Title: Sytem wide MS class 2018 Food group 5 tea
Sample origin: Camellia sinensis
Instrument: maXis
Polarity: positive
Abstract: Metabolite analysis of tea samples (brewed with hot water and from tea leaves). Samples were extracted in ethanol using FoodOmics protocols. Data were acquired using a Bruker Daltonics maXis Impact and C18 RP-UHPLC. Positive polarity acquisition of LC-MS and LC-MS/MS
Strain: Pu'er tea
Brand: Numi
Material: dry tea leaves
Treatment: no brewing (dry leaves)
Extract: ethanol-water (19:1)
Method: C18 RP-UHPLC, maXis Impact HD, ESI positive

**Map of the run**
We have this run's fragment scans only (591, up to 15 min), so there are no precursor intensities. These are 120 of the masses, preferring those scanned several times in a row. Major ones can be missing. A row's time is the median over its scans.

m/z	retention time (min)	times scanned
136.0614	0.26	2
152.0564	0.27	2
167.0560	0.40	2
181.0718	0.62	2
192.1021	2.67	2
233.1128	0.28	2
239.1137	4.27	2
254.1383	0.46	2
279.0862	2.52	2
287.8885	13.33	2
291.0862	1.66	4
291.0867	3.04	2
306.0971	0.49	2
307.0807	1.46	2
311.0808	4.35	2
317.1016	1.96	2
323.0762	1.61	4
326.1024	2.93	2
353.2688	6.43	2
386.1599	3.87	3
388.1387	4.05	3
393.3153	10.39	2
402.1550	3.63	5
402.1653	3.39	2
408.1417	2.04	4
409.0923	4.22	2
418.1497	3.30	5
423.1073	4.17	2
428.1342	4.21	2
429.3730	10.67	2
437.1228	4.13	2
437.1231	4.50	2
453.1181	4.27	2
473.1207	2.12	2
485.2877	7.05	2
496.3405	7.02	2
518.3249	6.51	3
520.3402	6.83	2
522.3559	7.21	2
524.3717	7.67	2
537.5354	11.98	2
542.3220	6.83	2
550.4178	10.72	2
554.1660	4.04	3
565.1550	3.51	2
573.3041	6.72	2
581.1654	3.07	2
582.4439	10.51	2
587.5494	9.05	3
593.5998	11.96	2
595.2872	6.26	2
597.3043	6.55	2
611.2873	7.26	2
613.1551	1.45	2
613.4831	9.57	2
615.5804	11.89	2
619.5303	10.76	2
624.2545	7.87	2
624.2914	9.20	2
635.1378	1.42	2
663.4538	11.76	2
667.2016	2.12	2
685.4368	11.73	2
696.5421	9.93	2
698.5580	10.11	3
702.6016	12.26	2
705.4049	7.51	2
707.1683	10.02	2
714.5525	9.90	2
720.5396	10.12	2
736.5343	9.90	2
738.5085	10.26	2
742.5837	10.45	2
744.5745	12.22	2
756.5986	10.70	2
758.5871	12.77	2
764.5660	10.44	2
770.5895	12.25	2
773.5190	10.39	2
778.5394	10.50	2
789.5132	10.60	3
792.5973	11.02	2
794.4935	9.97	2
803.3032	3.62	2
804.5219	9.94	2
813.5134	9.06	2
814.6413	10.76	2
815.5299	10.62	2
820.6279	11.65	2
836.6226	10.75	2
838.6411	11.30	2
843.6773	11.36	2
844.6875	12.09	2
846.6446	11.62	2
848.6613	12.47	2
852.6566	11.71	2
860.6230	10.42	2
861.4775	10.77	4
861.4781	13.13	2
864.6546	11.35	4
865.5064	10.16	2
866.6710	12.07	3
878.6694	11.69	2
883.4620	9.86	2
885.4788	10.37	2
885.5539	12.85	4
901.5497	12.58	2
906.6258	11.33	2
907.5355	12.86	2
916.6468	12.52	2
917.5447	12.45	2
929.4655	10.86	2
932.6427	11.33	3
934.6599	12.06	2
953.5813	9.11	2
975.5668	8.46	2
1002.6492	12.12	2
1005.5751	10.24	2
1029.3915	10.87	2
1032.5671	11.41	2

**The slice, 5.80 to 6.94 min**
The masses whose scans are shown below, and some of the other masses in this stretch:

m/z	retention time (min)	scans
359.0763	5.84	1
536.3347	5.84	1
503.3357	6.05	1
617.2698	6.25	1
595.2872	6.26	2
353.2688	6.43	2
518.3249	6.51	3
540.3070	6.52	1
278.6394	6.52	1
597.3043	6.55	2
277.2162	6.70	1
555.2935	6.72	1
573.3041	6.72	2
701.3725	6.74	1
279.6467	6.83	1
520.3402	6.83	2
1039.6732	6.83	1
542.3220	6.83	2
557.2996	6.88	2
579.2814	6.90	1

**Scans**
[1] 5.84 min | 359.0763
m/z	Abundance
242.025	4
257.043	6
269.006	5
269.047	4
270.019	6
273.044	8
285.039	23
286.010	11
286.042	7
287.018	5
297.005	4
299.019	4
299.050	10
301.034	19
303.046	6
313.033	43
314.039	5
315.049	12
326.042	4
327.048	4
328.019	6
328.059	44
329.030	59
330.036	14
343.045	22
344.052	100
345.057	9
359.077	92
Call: [M+H]+ of C18H14O8; a weak lead is COc1cc2c(=O)oc3c(OC)c(OC)cc4c(=O)oc(c1OC)c2c34 or something close to it. Estimated probability 0.51.
Peak formulas, by exact mass: 257.043 C14H9O5+ (C4H6O3 lost); 285.039 C15H9O6+ (C3H6O2 lost); 301.034 C15H9O7+ (C3H6O lost); 313.033 C16H9O7+ (C2H6O lost); 315.049 C16H11O7+ (C2H4O lost); 329.030 C16H9O8+ (C2H6 lost); 343.045 C17H11O8+ (CH4 lost); 344.052 C17H12O8+•; 359.077 C18H15O8+ precursor
Ranked candidates for C18H14O8 [M+H]+: COc1cc2c(=O)oc3c(OC)c(OC)cc4c(=O)oc(c1OC)c2c34 0.14; something else 0.86

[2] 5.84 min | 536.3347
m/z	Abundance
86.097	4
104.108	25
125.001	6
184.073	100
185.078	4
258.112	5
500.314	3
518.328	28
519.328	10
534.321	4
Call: C26H51NO8P+; most likely C26H50NO8P as [M+H]+. No structure assigned. Estimated probability 0.80. Class: Glycerophospholipids.
Peak formulas, by exact mass: 86.097 C5H12N+; 104.108 C5H14NO+; 184.073 C5H15NO4P+; 258.112 C15H16NO3+

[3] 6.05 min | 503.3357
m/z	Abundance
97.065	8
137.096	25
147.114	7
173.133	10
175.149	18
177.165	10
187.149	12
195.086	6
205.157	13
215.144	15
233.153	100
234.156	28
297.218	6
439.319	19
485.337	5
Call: C30H47O6+; most likely C30H46O6 as [M+H]+. No structure assigned. Estimated probability 0.83.
Peak formulas, by exact mass: 97.065 C6H9O+; 137.096 C9H13O+; 173.133 C13H17+; 175.149 C13H19+; 195.086 C7H15O6+; 233.153 C15H21O2+; 439.319 C29H43O3+ (CH2O2 + H2O lost)

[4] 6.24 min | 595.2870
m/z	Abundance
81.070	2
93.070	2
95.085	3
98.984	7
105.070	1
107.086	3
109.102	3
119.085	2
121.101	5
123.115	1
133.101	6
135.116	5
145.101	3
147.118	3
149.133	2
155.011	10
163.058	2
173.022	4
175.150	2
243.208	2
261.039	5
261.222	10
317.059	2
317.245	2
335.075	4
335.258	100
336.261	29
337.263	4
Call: Probably LPI 18:3, C27H47O12P, as [M+H]+. Estimated probability 0.78.
Peak formulas, by exact mass: 98.984 H4O4P+; 121.101 C9H13+; 133.101 C10H13+; 135.116 C10H15+; 155.011 C3H8O5P+; 261.039 C13H9O6+; 261.222 C18H29O+; 335.075 C9H20O11P+; 335.258 C21H35O3+

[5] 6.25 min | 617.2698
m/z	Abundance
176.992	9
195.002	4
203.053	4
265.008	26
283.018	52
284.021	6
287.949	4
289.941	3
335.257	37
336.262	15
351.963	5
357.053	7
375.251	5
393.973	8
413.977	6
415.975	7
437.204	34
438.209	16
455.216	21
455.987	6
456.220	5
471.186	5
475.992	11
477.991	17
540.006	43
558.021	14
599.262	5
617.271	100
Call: Appears at about the same time as scan 4, and together they fit one molecule, C27H47O12P, as [M+H]+ there and [M+Na]+ here. That would make the ion C27H47NaO12P+.
Peak formulas, by exact mass: 176.992 C3H7NaO5P+; 195.002 C3H9NaO6P+; 265.008 C6H11NaO8P+; 283.018 C6H13NaO9P+; 357.053 C9H19NaO11P+; 437.204 C21H35NaO6P+ (C6H12O6 lost); 455.216 C21H37NaO7P+ (C6H10O5 lost); 617.271 C27H47NaO12P+ precursor

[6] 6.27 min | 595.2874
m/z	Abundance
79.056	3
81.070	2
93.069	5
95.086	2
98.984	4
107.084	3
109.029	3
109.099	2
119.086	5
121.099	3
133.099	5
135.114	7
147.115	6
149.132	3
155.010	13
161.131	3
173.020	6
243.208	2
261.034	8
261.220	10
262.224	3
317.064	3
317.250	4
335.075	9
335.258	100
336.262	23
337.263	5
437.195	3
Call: Probably LPI 18:3, C27H47O12P, as [M+H]+. Estimated probability 0.78.
Peak formulas, by exact mass: 93.069 C7H9+; 119.086 C9H11+; 155.010 C3H8O5P+; 173.020 C3H10O6P+; 261.220 C18H29O+; 335.075 C9H20O11P+; 335.258 C21H35O3+

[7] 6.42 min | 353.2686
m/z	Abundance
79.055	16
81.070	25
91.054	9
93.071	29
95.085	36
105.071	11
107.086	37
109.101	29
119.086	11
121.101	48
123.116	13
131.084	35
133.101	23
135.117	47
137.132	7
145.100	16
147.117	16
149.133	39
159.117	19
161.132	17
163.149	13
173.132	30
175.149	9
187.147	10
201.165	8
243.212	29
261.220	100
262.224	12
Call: Ion formula C21H37O4+; adduct and structure open. Estimated probability 1.00. Class: Fatty Acyls.
Peak formulas, by exact mass: 81.070 C6H9+; 91.054 C7H7+; 93.071 C7H9+; 95.085 C7H11+; 107.086 C8H11+; 109.101 C8H13+; 119.086 C9H11+; 121.101 C9H13+; 123.116 C9H15+; 133.101 C10H13+; 135.117 C10H15+; 137.132 C10H17+; 147.117 C11H15+; 159.117 C12H15+; 161.132 C12H17+ (C9H20O4 lost); 163.149 C12H19+ (C9H18O4 lost); 173.132 C13H17+; 187.147 C14H19+; 261.220 C18H29O+ (C3H8O3 lost)

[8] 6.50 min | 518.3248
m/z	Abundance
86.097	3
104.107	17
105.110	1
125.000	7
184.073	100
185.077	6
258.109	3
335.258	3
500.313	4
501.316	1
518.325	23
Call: Lipid: LPC 18:3 (C26H48NO7P, [M+H]+).
Peak formulas, by exact mass: 104.107 C5H14NO+; 125.000 C2H6O4P+; 184.073 C5H15NO4P+; 500.313 C26H47NO6P+ (H2O lost); 518.325 C26H49NO7P+ precursor

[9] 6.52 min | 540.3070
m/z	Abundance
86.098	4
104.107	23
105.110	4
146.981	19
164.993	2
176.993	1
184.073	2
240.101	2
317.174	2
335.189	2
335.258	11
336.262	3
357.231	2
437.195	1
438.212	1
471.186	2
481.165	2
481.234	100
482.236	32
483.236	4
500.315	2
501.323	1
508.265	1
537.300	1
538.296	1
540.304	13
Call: Appears at about the same time as scan 8, and together they fit one molecule, C26H48NO7P, as [M+H]+ there and [M+Na]+ here. That would make the ion C26H48NNaO7P+.
Peak formulas, by exact mass: 104.107 C5H14NO+; 146.981 C2H5NaO4P+; 335.258 C21H35O3+; 481.234 C23H39NaO7P+ (C3H9N lost); 540.304 C26H48NNaO7P+ precursor

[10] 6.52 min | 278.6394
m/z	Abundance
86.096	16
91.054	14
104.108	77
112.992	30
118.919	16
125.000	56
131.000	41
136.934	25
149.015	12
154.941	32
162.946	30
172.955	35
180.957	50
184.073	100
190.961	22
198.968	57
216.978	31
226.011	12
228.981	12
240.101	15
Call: Unknown.

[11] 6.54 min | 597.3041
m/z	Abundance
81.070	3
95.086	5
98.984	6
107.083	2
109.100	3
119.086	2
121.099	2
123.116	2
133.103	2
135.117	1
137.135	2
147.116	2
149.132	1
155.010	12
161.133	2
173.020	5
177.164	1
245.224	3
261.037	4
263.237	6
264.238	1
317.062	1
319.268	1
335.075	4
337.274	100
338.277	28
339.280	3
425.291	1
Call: A weak lead: LPI 18:2, C27H49O12P, [M+H]+. Estimated probability 0.67.
Peak formulas, by exact mass: 95.086 C7H11+; 98.984 H4O4P+; 155.010 C3H8O5P+; 173.020 C3H10O6P+; 261.037 C6H14O9P+; 263.237 C18H31O+; 337.274 C21H37O3+

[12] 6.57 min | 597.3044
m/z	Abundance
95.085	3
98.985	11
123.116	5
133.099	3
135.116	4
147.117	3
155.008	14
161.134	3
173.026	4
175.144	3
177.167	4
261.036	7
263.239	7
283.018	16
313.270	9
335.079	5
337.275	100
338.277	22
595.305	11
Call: A weak lead: LPI 18:2, C27H49O12P, [M+H]+. A better scan would help confirm this. Estimated probability 0.62.
Peak formulas, by exact mass: 98.985 H4O4P+; 261.036 C6H14O9P+; 337.275 C21H37O3+

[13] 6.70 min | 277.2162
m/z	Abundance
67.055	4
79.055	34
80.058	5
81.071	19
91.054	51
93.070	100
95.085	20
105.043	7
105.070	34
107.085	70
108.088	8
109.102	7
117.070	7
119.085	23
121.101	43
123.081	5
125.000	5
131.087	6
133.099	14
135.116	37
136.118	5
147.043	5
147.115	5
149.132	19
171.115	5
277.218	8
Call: Ion formula C18H29O2+; adduct and structure open. Estimated probability 1.00. Class: Fatty Acyls. Possibly formed in the source.
Peak formulas, by exact mass: 79.055 C6H7+ (C12H22O2 lost); 81.071 C6H9+ (C12H20O2 lost); 91.054 C7H7+ (C11H22O2 lost); 93.070 C7H9+ (C11H20O2 lost); 95.085 C7H11+ (C11H18O2 lost); 105.070 C8H9+ (C10H20O2 lost); 107.085 C8H11+ (C10H18O2 lost); 117.070 C9H9+ (C9H20O2 lost); 119.085 C9H11+ (C9H18O2 lost); 121.101 C9H13+ (C9H16O2 lost); 123.081 C8H11O+ (C10H18O lost); 135.116 C10H15+ (C8H14O2 lost); 149.132 C11H17+ (C7H12O2 lost); 277.218 C18H29O2+ precursor

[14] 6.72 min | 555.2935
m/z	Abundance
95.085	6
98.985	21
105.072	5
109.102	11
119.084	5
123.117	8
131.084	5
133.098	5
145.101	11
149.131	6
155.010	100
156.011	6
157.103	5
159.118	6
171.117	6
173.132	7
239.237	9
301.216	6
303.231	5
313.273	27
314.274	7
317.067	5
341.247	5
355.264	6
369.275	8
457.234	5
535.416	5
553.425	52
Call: Probably LPI 16:0, C25H49O12P, as [M+H-H2O]+. Estimated probability 0.72.
Peak formulas, by exact mass: 95.085 C7H11+; 98.985 H4O4P+; 123.117 C9H15+; 145.101 C11H13+; 155.010 C3H8O5P+; 171.117 C13H15+; 173.132 C13H17+; 239.237 C16H31O+; 301.216 C20H29O2+; 303.231 C20H31O2+; 313.273 C19H37O3+; 341.247 C23H33O2+; 355.264 C24H35O2+; 369.275 C18H42O5P+ (C7H6O6 lost); 457.234 C23H38O7P+

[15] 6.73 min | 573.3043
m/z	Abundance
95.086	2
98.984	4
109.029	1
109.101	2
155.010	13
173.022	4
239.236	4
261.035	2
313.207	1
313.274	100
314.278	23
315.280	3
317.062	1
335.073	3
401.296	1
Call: Probably LPI 16:0, C25H49O12P, as [M+H]+. Estimated probability 0.90.
Peak formulas, by exact mass: 98.984 H4O4P+; 155.010 C3H8O5P+; 239.236 C16H31O+; 313.274 C19H37O3+

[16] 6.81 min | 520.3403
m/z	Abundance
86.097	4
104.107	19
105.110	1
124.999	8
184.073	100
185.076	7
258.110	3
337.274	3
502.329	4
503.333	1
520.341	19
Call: lysophosphatidylcholine; LPC 18:2; C26H50NO7P; [M+H]+. Double-bond position and branching are not determined.
Peak formulas, by exact mass: 104.107 C5H14NO+; 124.999 C2H6O4P+; 184.073 C5H15NO4P+; 502.329 C26H49NO6P+ (H2O lost); 520.341 C26H51NO7P+ precursor

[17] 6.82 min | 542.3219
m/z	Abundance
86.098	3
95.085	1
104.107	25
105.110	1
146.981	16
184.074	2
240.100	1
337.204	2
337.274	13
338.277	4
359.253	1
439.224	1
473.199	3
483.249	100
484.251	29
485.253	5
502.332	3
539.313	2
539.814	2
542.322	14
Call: Comes out with scan 16, and the two masses fit one molecule, C26H50NO7P, as [M+H]+ there and [M+Na]+ here. So this ion is probably C26H50NNaO7P+.
Peak formulas, by exact mass: 104.107 C5H14NO+; 146.981 C2H5NaO4P+; 337.274 C21H37O3+; 483.249 C23H41NaO7P+ (C3H9N lost); 542.322 C26H50NNaO7P+ precursor

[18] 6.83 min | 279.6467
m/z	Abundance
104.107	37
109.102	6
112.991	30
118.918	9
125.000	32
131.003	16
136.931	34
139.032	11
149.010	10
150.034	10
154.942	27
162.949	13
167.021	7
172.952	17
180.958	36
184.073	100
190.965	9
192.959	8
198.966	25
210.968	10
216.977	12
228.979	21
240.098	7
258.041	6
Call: No annotation.

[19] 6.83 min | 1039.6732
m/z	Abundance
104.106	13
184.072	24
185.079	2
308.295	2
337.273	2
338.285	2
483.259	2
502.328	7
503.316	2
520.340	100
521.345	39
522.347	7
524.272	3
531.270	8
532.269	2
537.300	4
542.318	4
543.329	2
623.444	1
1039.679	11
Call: Comes out with scan 16, and the two masses fit one molecule, C26H50NO7P, as [M+H]+ there and [2M+H]+ here. So this ion is probably C52H101N2O14P2+.

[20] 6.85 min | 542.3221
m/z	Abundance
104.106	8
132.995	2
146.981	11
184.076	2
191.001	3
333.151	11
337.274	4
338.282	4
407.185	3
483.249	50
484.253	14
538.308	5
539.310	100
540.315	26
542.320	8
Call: Appears at about the same time as scan 16, and together they fit one molecule, C26H50NO7P, as [M+H]+ there and [M+Na]+ here. That would make the ion C26H50NNaO7P+.

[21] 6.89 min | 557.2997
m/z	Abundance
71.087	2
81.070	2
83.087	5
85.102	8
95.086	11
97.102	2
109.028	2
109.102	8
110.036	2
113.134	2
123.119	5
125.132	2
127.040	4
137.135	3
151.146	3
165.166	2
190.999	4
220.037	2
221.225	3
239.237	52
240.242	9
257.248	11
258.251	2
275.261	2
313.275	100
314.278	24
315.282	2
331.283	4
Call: A weak lead: SQMG 16:0, C25H48O11S, [M+H]+. Estimated probability 0.66.
Peak formulas, by exact mass: 85.102 C6H13+; 95.086 C7H11+; 109.102 C8H13+; 239.237 C16H31O+; 257.248 C16H33O2+; 313.275 C19H37O3+

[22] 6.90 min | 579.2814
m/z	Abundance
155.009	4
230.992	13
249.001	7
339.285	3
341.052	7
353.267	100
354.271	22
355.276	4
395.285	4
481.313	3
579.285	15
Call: Appears at about the same time as scan 21, and the two masses fit one molecule, C25H48O11S, as [M+H]+ there and [M+Na]+ here. Probably SQMG 16:0, C25H48O11S, as [M+Na]+. Estimated probability 0.75.

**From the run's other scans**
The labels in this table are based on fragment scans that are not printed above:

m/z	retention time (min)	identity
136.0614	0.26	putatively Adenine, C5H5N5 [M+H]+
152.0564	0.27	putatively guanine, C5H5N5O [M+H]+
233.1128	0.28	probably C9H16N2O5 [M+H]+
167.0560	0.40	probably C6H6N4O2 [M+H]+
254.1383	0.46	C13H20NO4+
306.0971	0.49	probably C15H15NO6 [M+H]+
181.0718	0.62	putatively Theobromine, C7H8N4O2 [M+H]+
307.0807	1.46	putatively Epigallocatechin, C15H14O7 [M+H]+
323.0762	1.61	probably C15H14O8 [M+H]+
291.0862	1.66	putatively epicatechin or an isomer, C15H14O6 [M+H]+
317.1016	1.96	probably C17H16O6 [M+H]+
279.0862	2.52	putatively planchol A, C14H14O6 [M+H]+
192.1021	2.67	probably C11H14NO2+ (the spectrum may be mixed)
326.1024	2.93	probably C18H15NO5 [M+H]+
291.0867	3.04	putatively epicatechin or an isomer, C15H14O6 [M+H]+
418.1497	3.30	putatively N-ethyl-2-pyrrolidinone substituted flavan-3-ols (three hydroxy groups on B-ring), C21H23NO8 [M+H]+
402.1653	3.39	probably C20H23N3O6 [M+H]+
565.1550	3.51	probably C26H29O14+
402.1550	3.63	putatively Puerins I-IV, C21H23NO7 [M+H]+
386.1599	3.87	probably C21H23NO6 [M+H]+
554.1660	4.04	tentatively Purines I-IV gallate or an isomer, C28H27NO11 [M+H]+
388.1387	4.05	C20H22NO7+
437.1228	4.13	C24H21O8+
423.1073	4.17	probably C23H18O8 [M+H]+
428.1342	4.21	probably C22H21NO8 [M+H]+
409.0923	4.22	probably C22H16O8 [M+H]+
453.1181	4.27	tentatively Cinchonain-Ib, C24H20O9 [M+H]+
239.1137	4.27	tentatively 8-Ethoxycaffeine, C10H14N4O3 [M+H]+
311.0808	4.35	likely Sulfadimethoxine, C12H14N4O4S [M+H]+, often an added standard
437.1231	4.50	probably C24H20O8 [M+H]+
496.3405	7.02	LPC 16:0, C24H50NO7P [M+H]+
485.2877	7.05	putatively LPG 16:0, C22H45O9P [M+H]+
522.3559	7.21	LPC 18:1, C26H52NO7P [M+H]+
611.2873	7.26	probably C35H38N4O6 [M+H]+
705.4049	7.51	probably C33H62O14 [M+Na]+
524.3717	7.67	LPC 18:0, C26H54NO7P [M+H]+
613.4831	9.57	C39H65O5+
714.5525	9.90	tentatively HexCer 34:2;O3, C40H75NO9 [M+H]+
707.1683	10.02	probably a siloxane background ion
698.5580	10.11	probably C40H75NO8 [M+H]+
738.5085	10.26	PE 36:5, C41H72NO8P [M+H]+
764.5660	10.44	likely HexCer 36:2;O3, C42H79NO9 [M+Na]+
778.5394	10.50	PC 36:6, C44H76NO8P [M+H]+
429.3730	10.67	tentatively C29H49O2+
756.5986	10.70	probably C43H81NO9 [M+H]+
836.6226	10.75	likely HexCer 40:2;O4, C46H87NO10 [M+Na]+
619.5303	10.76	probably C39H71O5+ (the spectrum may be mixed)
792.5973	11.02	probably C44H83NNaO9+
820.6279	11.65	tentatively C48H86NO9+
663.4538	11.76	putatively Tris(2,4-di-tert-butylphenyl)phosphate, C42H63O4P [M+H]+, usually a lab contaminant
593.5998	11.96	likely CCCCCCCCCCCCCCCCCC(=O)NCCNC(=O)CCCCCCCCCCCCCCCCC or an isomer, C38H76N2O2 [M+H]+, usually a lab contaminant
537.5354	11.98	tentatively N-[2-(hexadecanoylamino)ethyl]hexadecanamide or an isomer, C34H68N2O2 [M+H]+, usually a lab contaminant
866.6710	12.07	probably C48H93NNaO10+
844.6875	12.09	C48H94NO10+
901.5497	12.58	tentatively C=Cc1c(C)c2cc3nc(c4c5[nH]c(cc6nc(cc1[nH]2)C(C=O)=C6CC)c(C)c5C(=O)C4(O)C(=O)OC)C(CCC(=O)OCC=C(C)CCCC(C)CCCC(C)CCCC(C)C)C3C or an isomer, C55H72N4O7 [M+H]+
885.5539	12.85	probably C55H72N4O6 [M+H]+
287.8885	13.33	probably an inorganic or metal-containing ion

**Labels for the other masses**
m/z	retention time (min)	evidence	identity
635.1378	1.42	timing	probably [2M+Na]+ of the molecule that gives 307.0807 (putatively Epigallocatechin)
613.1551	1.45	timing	probably [2M+H]+ of the molecule that gives 307.0807 (putatively Epigallocatechin)
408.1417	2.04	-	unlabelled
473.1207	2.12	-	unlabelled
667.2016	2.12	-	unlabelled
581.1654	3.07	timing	probably [2M+H]+ of the molecule that gives 291.0867 (putatively epicatechin or an isomer)
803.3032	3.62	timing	probably [2M+H]+ of the molecule that gives 402.1550 (putatively Puerins I-IV)
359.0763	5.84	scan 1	tentatively COc1cc2c(=O)oc3c(OC)c(OC)cc4c(=O)oc(c1OC)c2c34 or an isomer, C18H14O8 [M+H]+
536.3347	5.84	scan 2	probably C26H50NO8P [M+H]+
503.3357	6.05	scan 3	probably C30H46O6 [M+H]+
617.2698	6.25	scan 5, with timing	probably [M+Na]+ of the molecule that gives 595.2872 (likely LPI 18:3)
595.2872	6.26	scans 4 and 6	likely LPI 18:3, C27H47O12P [M+H]+
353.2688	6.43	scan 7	C21H37O4+
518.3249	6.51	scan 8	LPC 18:3, C26H48NO7P [M+H]+
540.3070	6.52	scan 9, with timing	probably [M+Na]+ of the molecule that gives 518.3249 (LPC 18:3)
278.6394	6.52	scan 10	unlabelled
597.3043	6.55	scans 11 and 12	tentatively LPI 18:2, C27H49O12P [M+H]+
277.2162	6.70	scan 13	C18H29O2+
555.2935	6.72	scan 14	likely LPI 16:0, C25H49O12P [M+H-H2O]+
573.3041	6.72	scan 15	likely LPI 16:0, C25H49O12P [M+H]+
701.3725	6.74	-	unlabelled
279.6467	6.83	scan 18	unlabelled
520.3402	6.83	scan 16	LPC 18:2, C26H50NO7P [M+H]+
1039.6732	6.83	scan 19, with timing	probably [2M+H]+ of the molecule that gives 520.3402 (LPC 18:2)
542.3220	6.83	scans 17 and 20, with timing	probably [M+Na]+ of the molecule that gives 520.3402 (LPC 18:2)
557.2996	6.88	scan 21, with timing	probably [M+H]+ of the molecule that gives 579.2814 (likely SQMG 16:0)
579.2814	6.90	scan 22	likely SQMG 16:0, C25H48O11S [M+Na]+
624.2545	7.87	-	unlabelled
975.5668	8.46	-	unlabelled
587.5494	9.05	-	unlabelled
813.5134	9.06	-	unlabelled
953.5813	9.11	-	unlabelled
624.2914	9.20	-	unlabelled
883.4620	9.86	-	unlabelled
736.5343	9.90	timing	probably [M+Na]+ of the molecule that gives 714.5525 (tentatively HexCer 34:2;O3)
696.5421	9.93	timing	probably [M+H-H2O]+ of the molecule that gives 714.5525 (tentatively HexCer 34:2;O3)
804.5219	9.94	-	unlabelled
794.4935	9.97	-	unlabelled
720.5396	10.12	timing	probably [M+Na]+ of the molecule that gives 698.5580 (C40H75NO8)
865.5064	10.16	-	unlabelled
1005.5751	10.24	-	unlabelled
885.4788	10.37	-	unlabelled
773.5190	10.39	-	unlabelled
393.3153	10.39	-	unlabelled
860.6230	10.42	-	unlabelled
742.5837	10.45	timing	probably [M+H]+ of the molecule that gives 764.5660 (likely HexCer 36:2;O3)
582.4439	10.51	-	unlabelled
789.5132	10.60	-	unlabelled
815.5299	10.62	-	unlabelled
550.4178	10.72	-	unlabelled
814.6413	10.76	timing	probably [M+H]+ of the molecule that gives 836.6226 (likely HexCer 40:2;O4)
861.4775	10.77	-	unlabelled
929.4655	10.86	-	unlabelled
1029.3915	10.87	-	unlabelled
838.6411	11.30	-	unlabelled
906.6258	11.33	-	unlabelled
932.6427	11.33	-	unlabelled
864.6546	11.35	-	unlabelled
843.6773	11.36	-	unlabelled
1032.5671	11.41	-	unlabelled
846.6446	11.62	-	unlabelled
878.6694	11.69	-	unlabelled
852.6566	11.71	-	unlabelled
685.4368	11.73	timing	probably [M+Na]+ of the molecule that gives 663.4538 (putatively Tris(2,4-di-tert-butylphenyl)phosphate), usually a lab contaminant
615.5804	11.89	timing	probably [M+Na]+ of the molecule that gives 593.5998 (C38H76N2O2), usually a lab contaminant
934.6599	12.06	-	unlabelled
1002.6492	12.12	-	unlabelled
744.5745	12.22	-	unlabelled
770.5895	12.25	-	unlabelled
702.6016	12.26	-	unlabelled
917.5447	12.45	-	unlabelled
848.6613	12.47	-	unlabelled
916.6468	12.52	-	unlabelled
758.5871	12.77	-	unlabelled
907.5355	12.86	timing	probably [M+Na]+ of the molecule that gives 885.5539 (C55H72N4O6)
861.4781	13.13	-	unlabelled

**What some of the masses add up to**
- At 1.46 min, 3 masses probably come from one molecule, putatively Epigallocatechin (C15H14O7): 307.0807 [M+H]+, 613.1551 [2M+H]+ and 635.1378 [2M+Na]+.
- At 3.04 min, 2 masses probably come from one molecule, putatively epicatechin or an isomer (C15H14O6): 291.0867 [M+H]+ and 581.1654 [2M+H]+.
- At 3.63 min, 2 masses probably come from one molecule, putatively Puerins I-IV (C21H23NO7): 402.1550 [M+H]+ and 803.3032 [2M+H]+.
- At 6.26 min, 2 masses probably come from one molecule, likely LPI 18:3 (C27H47O12P): 595.2872 [M+H]+ and 617.2698 [M+Na]+.
- At 6.51 min, 2 masses probably come from one molecule, LPC 18:3 (C26H48NO7P): 518.3249 [M+H]+ and 540.3070 [M+Na]+.
- At 6.83 min, 3 masses probably come from one molecule, LPC 18:2 (C26H50NO7P): 520.3402 [M+H]+, 542.3220 [M+Na]+ and 1039.6732 [2M+H]+.
- At 6.90 min, 2 masses probably come from one molecule, likely SQMG 16:0 (C25H48O11S): 579.2814 [M+Na]+ and 557.2996 [M+H]+.
- At 9.90 min, 3 masses probably come from one molecule, tentatively HexCer 34:2;O3 (C40H75NO9): 714.5525 [M+H]+, 736.5343 [M+Na]+ and 696.5421 [M+H-H2O]+.
- At 10.11 min, 2 masses probably come from one molecule, C40H75NO8: 698.5580 [M+H]+ and 720.5396 [M+Na]+.
- At 10.44 min, 2 masses probably come from one molecule, likely HexCer 36:2;O3 (C42H79NO9): 764.5660 [M+Na]+ and 742.5837 [M+H]+.
- At 10.75 min, 2 masses probably come from one molecule, likely HexCer 40:2;O4 (C46H87NO10): 836.6226 [M+Na]+ and 814.6413 [M+H]+.
- At 11.76 min, 2 masses probably come from one molecule, putatively Tris(2,4-di-tert-butylphenyl)phosphate (C42H63O4P), usually a lab contaminant: 663.4538 [M+H]+ and 685.4368 [M+Na]+.
- At 11.96 min, 2 masses probably come from one molecule, likely CCCCCCCCCCCCCCCCCC(=O)NCCNC(=O)CCCCCCCCCCCCCCCCC or an isomer (C38H76N2O2), usually a lab contaminant: 593.5998 [M+H]+ and 615.5804 [M+Na]+.
- At 12.85 min, 2 masses probably come from one molecule, C55H72N4O6: 885.5539 [M+H]+ and 907.5355 [M+Na]+.